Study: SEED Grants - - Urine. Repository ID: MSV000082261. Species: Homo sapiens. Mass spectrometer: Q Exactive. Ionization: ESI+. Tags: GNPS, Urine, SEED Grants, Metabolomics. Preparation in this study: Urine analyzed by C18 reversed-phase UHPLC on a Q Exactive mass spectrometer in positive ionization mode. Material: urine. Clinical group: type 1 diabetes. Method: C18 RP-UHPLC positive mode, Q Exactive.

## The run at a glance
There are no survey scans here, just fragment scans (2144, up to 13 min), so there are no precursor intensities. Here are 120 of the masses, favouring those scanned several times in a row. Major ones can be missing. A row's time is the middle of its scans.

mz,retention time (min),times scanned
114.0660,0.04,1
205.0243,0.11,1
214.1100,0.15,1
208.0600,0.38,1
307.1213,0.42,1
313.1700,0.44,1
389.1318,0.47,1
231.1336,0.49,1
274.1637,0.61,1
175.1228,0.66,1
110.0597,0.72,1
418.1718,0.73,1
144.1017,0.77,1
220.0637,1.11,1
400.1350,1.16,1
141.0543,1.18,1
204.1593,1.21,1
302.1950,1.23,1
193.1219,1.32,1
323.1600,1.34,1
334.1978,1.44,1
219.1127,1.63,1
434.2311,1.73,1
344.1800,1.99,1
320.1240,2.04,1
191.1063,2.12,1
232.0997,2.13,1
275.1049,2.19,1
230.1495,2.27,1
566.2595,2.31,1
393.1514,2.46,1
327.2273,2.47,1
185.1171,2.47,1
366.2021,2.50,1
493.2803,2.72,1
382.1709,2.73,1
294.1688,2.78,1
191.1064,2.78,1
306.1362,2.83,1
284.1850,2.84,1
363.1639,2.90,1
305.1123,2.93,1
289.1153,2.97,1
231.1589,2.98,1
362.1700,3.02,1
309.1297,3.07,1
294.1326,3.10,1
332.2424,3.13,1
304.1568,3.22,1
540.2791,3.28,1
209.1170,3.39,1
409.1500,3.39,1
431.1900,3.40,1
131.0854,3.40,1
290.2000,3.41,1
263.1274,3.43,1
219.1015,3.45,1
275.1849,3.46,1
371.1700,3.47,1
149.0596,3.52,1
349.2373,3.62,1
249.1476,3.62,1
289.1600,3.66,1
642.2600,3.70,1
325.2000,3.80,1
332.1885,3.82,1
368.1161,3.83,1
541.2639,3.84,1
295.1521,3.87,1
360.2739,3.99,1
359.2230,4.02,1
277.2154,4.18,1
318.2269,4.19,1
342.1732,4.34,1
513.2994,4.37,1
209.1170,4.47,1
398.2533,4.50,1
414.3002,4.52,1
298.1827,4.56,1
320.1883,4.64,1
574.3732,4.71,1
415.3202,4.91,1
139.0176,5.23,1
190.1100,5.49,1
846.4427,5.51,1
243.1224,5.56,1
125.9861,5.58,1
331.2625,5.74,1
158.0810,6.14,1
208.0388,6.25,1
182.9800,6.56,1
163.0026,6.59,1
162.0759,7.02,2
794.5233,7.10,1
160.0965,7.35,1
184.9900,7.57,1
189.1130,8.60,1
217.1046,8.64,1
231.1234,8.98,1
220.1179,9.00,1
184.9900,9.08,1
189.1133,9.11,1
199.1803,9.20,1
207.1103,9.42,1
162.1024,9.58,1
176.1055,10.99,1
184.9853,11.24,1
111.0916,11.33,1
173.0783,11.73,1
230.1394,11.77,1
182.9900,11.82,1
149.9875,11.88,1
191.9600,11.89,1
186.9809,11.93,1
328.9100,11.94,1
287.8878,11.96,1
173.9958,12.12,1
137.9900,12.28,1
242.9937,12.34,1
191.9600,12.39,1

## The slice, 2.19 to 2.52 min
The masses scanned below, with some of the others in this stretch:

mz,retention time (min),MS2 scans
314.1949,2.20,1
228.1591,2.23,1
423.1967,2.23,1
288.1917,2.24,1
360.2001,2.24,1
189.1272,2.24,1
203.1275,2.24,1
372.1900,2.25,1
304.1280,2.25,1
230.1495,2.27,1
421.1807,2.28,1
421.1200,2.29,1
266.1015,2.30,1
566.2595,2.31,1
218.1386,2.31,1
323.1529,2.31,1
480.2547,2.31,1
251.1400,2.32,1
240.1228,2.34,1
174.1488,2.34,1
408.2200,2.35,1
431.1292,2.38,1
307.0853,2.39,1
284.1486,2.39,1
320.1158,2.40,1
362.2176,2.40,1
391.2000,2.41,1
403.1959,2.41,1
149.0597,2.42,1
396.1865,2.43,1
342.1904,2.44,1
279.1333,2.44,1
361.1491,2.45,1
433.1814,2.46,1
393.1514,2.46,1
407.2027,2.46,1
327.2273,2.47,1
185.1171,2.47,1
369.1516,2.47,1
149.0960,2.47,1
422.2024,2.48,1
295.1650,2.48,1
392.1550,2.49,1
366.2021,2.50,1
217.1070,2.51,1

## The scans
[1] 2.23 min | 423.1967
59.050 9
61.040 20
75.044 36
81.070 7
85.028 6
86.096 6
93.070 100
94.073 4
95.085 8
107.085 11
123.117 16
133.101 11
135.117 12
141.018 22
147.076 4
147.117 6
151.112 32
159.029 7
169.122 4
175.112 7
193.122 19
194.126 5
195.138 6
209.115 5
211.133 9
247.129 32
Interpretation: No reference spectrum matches. Ranked ion formulas (unconfirmed): C17H31N2O10+, score 0.77. If right, neutral C17H30N2O10, [M+H]+. Assuming C17H31N2O10+: fragments: 247.129 C10H19N2O5+, 211.133 C12H19O3+, 195.138 C12H19O2+, 193.122 C12H17O2+, 175.112 C12H15O+, 169.122 C10H17O2+, 159.029 C6H7O5+, 151.112 C10H15O+, 147.117 C11H15+, 147.076 C5H11N2O3+, 141.018 C6H5O4+, 135.117 C10H15+, 133.101 C10H13+, 123.117 C9H15+, 107.085 C8H11+, 95.085 C7H11+, 93.070 C7H9+, 86.096 C5H12N+, 85.028 C4H5O2+, 81.070 C6H9+, 75.044 C3H7O2+, 59.050 C3H7O+.

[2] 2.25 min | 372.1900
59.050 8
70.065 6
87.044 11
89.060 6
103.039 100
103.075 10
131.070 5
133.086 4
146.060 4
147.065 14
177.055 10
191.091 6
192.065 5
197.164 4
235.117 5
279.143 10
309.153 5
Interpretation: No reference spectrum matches. No formula scored well. By mass alone: 103.075 C5H11O2+, 103.039 C4H7O3+, 89.060 C4H9O2+, 87.044 C4H7O2+, 70.065 C4H8N+, 59.050 C3H7O+.

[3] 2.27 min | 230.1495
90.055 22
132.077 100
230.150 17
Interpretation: Likely formula C10H19N3O3 ([M+H]+, ion C10H20N3O3+). (p = 0.96).
Peak formulas, by exact mass: 90.055 C3H8NO2+; 132.077 C4H10N3O2+; 230.150 C10H20N3O3+ (precursor)

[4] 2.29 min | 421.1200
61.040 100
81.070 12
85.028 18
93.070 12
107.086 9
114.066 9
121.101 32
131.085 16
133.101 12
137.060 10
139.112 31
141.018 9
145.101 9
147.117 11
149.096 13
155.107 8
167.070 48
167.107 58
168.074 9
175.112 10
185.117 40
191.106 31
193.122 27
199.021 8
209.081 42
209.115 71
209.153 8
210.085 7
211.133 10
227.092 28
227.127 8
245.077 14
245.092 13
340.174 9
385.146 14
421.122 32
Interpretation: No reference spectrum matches. Ranked ion formulas (unconfirmed): C14H21N4O11+, score 0.42. By mass alone: 155.107 C9H15O2+, 149.096 C10H13O+, 147.117 C11H15+, 145.101 C11H13+, 133.101 C10H13+, 131.085 C10H11+, 121.101 C9H13+, 107.086 C8H11+, 93.070 C7H9+, 85.028 C4H5O2+, 81.070 C6H9+.

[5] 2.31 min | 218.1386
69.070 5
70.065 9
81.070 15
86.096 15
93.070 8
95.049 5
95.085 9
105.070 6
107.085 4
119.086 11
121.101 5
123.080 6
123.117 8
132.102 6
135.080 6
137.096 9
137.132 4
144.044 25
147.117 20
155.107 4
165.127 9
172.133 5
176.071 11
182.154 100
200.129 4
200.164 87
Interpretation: Composition C10H20NO4+; not identified further. Much of the strong signal is not assigned to this ion.

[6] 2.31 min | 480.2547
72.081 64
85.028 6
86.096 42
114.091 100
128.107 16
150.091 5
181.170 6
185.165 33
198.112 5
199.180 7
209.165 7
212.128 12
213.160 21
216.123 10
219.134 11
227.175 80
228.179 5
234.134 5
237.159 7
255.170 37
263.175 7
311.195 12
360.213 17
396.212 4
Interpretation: Likely formula C20H37N3O10 ([M+H]+, ion C20H38N3O10+). (p = 0.93).
Peak formulas, by exact mass: 72.081 C4H10N+; 85.028 C4H5O2+; 86.096 C5H12N+; 114.091 C6H12NO+; 128.107 C7H14NO+; 150.091 C9H12NO+; 181.170 C11H21N2+; 185.165 C10H21N2O+; 198.112 C10H16NO3+; 199.180 C11H23N2O+; 209.165 C12H21N2O+; 212.128 C11H18NO3+; 213.160 C11H21N2O2+; 216.123 C10H18NO4+; 219.134 C9H19N2O4+; 227.175 C12H23N2O2+; 234.134 C10H20NO5+; 237.159 C13H21N2O2+; 255.170 C13H23N2O3+; 263.175 C15H23N2O2+; 311.195 C16H27N2O4+; 360.213 C16H30N3O6+; 396.212 C19H30N3O6+

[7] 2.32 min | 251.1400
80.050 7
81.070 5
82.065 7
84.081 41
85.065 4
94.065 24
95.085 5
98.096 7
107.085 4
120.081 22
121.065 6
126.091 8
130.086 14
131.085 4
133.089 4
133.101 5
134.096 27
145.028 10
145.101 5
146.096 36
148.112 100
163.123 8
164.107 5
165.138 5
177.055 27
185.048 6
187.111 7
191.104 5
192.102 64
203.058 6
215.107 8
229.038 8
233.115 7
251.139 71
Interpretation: Composition C13H19N2O3+; not identified further. (p = 0.96).
Peak formulas, by exact mass: 80.050 C5H6N+; 81.070 C6H9+; 82.065 C5H8N+; 84.081 C5H10N+; 85.065 C5H9O+; 94.065 C6H8N+; 95.085 C7H11+; 98.096 C6H12N+; 107.085 C8H11+; 120.081 C8H10N+; 121.065 C8H9O+; 126.091 C7H12NO+; 130.086 C6H12NO2+; 131.085 C10H11+; 133.101 C10H13+; 134.096 C9H12N+; 145.101 C11H13+; 146.096 C10H12N+; 148.112 C10H14N+; 163.123 C10H15N2+; 164.107 C10H14NO+; 165.138 C10H17N2+; 177.055 C10H9O3+; 192.102 C11H14NO2+; 251.139 C13H19N2O3+ (precursor)

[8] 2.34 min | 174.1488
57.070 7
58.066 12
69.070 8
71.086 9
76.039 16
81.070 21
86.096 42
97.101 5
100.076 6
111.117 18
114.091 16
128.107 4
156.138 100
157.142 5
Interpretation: Likely formula C9H19NO2 ([M+H]+, ion C9H20NO2+). (p = 0.84).
Peak formulas, by exact mass: 57.070 C4H9+; 58.066 C3H8N+; 69.070 C5H9+; 71.086 C5H11+; 76.039 C2H6NO2+; 81.070 C6H9+; 86.096 C5H12N+; 97.101 C7H13+; 100.076 C5H10NO+; 111.117 C8H15+; 114.091 C6H12NO+; 128.107 C7H14NO+; 156.138 C9H18NO+

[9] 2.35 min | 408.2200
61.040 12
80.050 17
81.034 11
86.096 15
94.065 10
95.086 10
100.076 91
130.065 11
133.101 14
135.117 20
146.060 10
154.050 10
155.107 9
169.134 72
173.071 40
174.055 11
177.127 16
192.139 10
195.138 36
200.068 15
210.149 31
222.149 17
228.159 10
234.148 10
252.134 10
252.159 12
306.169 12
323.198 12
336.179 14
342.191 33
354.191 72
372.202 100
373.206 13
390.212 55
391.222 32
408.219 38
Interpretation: Likely formula C18H33NO9 ([M+H]+, ion C18H34NO9+). (p = 0.75).
Peak formulas, by exact mass: 80.050 C5H6N+; 81.034 C5H5O+; 86.096 C5H12N+; 94.065 C6H8N+; 95.086 C7H11+; 100.076 C5H10NO+; 130.065 C9H8N+; 133.101 C10H13+; 135.117 C10H15+; 146.060 C9H8NO+; 154.050 C7H8NO3+; 155.107 C9H15O2+; 174.055 C10H8NO2+; 177.127 C12H17O+; 192.139 C12H18NO+; 195.138 C12H19O2+; 200.068 C9H12O5+•; 210.149 C12H20NO2+; 222.149 C13H20NO2+; 228.159 C12H22NO3+; 306.169 C17H24NO4+; 336.179 C18H26NO5+; 342.191 C17H28NO6+; 354.191 C18H28NO6+; 372.202 C18H30NO7+; 390.212 C18H32NO8+; 408.219 C18H34NO9+ (precursor)

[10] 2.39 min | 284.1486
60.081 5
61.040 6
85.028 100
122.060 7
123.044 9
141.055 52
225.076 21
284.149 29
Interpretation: Tentative composition C14H22NO5+. This ion alone may not settle the call. (p = 0.70).
Peak formulas, by exact mass: 60.081 C3H10N+; 85.028 C4H5O2+; 122.060 C7H8NO+; 123.044 C7H7O2+; 141.055 C7H9O3+; 225.076 C11H13O5+; 284.149 C14H22NO5+ (precursor)

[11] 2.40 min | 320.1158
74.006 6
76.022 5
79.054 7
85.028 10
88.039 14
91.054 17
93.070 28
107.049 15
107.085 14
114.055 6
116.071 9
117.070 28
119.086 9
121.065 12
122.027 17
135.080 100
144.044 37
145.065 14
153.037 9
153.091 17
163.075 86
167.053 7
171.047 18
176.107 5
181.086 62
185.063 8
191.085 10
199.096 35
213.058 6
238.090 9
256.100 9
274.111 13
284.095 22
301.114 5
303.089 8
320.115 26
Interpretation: Likely formula C13H21NO6S ([M+H]+, ion C13H22NO6S+). (p = 0.95). Class: Carboxylic acids and derivatives.
Peak formulas, by exact mass: 74.006 C2H4NS+; 76.022 C2H6NS+; 79.054 C6H7+; 85.028 C4H5O2+; 88.039 C3H6NO2+; 91.054 C7H7+; 93.070 C7H9+; 107.049 C7H7O+; 107.085 C8H11+; 114.055 C5H8NO2+; 116.071 C5H10NO2+; 117.070 C9H9+; 119.086 C9H11+; 121.065 C8H9O+; 122.027 C3H8NO2S+; 135.080 C9H11O+; 144.044 C9H6NO+; 145.065 C10H9O+; 153.037 C8H9OS+; 153.091 C9H13O2+; 163.075 C10H11O2+; 167.053 C9H11OS+; 171.047 C8H11O2S+; 176.107 C11H14NO+; 181.086 C10H13O3+; 185.063 C9H13O2S+; 199.096 C10H15O4+; 213.058 C10H13O3S+; 238.090 C12H16NO2S+; 256.100 C12H18NO3S+; 274.111 C12H20NO4S+; 284.095 C13H18NO4S+; 303.089 C13H19O6S+; 320.115 C13H22NO6S+ (precursor)

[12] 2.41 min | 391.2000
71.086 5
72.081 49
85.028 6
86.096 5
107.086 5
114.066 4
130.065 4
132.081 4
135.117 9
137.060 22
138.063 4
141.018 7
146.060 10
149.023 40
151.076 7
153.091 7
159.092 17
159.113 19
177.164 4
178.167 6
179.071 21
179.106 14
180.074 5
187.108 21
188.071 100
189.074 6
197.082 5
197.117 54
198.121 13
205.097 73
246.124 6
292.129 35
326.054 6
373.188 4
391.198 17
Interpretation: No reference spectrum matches. Ranked ion formulas (unconfirmed): C24H27N2O3+, score 0.33; C16H31N4O5S+, score 0.15. By mass alone: 159.113 C7H15N2O2+, 159.092 C10H11N2+, 135.117 C10H15+, 85.028 C4H5O2+, 72.081 C4H10N+.

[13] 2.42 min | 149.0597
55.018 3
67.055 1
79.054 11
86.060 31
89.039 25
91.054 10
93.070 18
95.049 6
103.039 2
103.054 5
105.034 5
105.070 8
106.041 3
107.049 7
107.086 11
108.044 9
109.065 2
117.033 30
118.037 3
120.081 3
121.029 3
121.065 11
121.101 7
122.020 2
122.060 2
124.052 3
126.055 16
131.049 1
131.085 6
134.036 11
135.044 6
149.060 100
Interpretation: Composition C9H9O2+; not identified further. (p = 1.00).
Peak formulas, by exact mass: 55.018 C3H3O+; 67.055 C5H7+; 79.054 C6H7+; 89.039 C7H5+; 91.054 C7H7+; 93.070 C7H9+; 95.049 C6H7O+; 103.054 C8H7+; 105.034 C7H5O+; 105.070 C8H9+; 107.049 C7H7O+; 117.033 C8H5O+; 121.029 C7H5O2+; 121.065 C8H9O+; 131.049 C9H7O+; 134.036 C8H6O2+•; 135.044 C8H7O2+; 149.060 C9H9O2+ (precursor)

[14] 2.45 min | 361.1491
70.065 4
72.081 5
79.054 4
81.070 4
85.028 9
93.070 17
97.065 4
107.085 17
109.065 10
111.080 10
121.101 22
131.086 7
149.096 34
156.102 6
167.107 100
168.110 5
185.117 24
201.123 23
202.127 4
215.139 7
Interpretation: Composition C16H25O9+; not identified further. (p = 0.94).
Peak formulas, by exact mass: 79.054 C6H7+; 81.070 C6H9+; 85.028 C4H5O2+; 93.070 C7H9+; 97.065 C6H9O+; 107.085 C8H11+; 109.065 C7H9O+; 111.080 C7H11O+; 121.101 C9H13+; 131.086 C10H11+; 149.096 C10H13O+; 167.107 C10H15O2+; 185.117 C10H17O3+

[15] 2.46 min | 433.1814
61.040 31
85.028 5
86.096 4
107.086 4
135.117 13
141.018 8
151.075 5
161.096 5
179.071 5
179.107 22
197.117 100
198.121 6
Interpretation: Composition C18H29N2O10+; not identified further. This ion alone may not settle the call. (p = 0.94).
Peak formulas, by exact mass: 85.028 C4H5O2+; 86.096 C5H12N+; 107.086 C8H11+; 135.117 C10H15+; 141.018 C6H5O4+; 151.075 C9H11O2+; 161.096 C11H13O+; 179.071 C10H11O3+; 179.107 C11H15O2+; 197.117 C11H17O3+

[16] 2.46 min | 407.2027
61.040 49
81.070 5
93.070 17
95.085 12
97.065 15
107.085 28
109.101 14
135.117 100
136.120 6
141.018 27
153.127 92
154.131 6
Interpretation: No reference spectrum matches. Ranked ion formulas (unconfirmed): C17H31N2O9+, score 0.30. By mass alone: 153.127 C10H17O+, 135.117 C10H15+, 109.101 C8H13+, 107.085 C8H11+, 97.065 C6H9O+, 95.085 C7H11+, 93.070 C7H9+, 81.070 C6H9+.

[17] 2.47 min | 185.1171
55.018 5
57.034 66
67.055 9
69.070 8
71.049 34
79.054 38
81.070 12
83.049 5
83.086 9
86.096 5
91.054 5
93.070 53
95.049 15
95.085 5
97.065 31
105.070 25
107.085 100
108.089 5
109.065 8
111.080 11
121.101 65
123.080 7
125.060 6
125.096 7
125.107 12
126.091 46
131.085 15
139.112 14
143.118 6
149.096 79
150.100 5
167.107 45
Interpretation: Composition C10H17O3+; not identified further. (p = 1.00).
Peak formulas, by exact mass: 55.018 C3H3O+; 57.034 C3H5O+; 67.055 C5H7+; 69.070 C5H9+; 71.049 C4H7O+; 79.054 C6H7+; 81.070 C6H9+; 83.049 C5H7O+; 83.086 C6H11+; 91.054 C7H7+; 93.070 C7H9+; 95.049 C6H7O+; 95.085 C7H11+; 97.065 C6H9O+; 105.070 C8H9+; 107.085 C8H11+; 109.065 C7H9O+; 111.080 C7H11O+; 121.101 C9H13+; 123.080 C8H11O+; 125.060 C7H9O2+; 125.096 C8H13O+; 131.085 C10H11+; 139.112 C9H15O+; 149.096 C10H13O+; 167.107 C10H15O2+

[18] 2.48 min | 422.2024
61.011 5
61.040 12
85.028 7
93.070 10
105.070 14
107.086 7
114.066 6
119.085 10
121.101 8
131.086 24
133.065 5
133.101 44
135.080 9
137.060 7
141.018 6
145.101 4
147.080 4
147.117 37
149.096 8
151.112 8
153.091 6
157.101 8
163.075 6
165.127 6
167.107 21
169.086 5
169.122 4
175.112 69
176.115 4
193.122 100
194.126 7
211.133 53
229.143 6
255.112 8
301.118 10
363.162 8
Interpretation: Likely formula C18H28O10 ([M+NH4]+, ion C18H32NO10+). (p = 0.95).
Peak formulas, by exact mass: 85.028 C4H5O2+; 93.070 C7H9+; 105.070 C8H9+; 107.086 C8H11+; 119.085 C9H11+; 121.101 C9H13+; 131.086 C10H11+; 133.065 C9H9O+; 133.101 C10H13+; 135.080 C9H11O+; 137.060 C8H9O2+; 141.018 C6H5O4+; 145.101 C11H13+; 147.080 C10H11O+; 147.117 C11H15+; 149.096 C10H13O+; 151.112 C10H15O+; 153.091 C9H13O2+; 157.101 C12H13+; 163.075 C10H11O2+; 165.127 C11H17O+; 167.107 C10H15O2+; 169.086 C9H13O3+; 169.122 C10H17O2+; 175.112 C12H15O+; 193.122 C12H17O2+; 211.133 C12H19O3+; 229.143 C12H21O4+

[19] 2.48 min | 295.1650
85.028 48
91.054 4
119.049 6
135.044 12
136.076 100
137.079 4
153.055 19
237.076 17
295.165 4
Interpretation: C15H22N2O4, [M+H]+: H-Tyr-Leu-OH or an isomer (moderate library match). OC(=O)C(CC(C)C)NC(=O)C(N)Cc1ccc(O)cc1 The isomer H-Tyr-Ile-OH (CCC(C)C(NC(=O)C(N)Cc1ccc(O)cc1)C(=O)O) fits about as well.
Peak formulas, by exact mass: 91.054 C7H7+; 119.049 C8H7O+; 136.076 C8H10NO+; 295.165 C15H23N2O4+ (precursor)

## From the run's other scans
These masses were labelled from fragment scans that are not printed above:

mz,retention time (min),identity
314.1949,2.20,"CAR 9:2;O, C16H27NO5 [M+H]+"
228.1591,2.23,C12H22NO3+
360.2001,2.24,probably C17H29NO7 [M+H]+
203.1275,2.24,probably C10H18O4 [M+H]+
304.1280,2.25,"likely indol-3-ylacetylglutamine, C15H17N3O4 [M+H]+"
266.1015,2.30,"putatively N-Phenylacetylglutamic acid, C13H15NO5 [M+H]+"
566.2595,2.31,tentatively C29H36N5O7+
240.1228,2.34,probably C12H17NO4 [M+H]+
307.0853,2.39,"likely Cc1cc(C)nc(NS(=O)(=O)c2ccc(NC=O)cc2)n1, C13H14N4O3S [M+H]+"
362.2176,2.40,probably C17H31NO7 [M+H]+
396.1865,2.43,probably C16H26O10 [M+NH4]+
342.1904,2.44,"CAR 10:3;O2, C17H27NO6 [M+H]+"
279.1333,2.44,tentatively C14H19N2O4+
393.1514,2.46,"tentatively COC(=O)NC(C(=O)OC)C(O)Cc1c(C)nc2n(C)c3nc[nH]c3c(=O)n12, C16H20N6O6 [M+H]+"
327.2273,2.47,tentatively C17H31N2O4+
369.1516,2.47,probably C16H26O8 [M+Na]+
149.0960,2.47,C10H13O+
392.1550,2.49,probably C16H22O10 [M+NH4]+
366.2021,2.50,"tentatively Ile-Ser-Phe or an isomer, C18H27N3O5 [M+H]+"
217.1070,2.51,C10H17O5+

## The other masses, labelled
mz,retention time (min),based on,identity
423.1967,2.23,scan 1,unassigned
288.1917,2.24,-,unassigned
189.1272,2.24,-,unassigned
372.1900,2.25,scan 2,unassigned
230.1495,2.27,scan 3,probably C10H19N3O3 [M+H]+
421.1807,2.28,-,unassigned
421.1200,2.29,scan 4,unassigned
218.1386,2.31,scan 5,probably C10H20NO4+ (the spectrum may be mixed)
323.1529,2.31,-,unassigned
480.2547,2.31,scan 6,probably C20H37N3O10 [M+H]+
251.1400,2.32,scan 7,C13H19N2O3+
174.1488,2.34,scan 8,probably C9H19NO2 [M+H]+
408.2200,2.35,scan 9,probably C18H33NO9 [M+H]+
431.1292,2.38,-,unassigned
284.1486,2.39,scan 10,tentatively C14H22NO5+
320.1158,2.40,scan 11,probably C13H21NO6S [M+H]+
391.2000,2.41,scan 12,unassigned
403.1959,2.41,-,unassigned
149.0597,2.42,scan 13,C9H9O2+
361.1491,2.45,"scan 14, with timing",probably [M+H-H2O]+ of the molecule that gives 396.1865 (C16H26O10)
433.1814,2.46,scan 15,probably C18H29N2O10+
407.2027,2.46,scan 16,unassigned
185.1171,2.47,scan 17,C10H17O3+
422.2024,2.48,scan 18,probably C18H28O10 [M+NH4]+
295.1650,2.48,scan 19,"tentatively H-Tyr-Leu-OH or an isomer, C15H22N2O4 [M+H]+"

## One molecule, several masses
- At 2.43 min, 2 masses probably come from one molecule, C16H26O10: 396.1865 [M+NH4]+ and 361.1491 [M+H-H2O]+.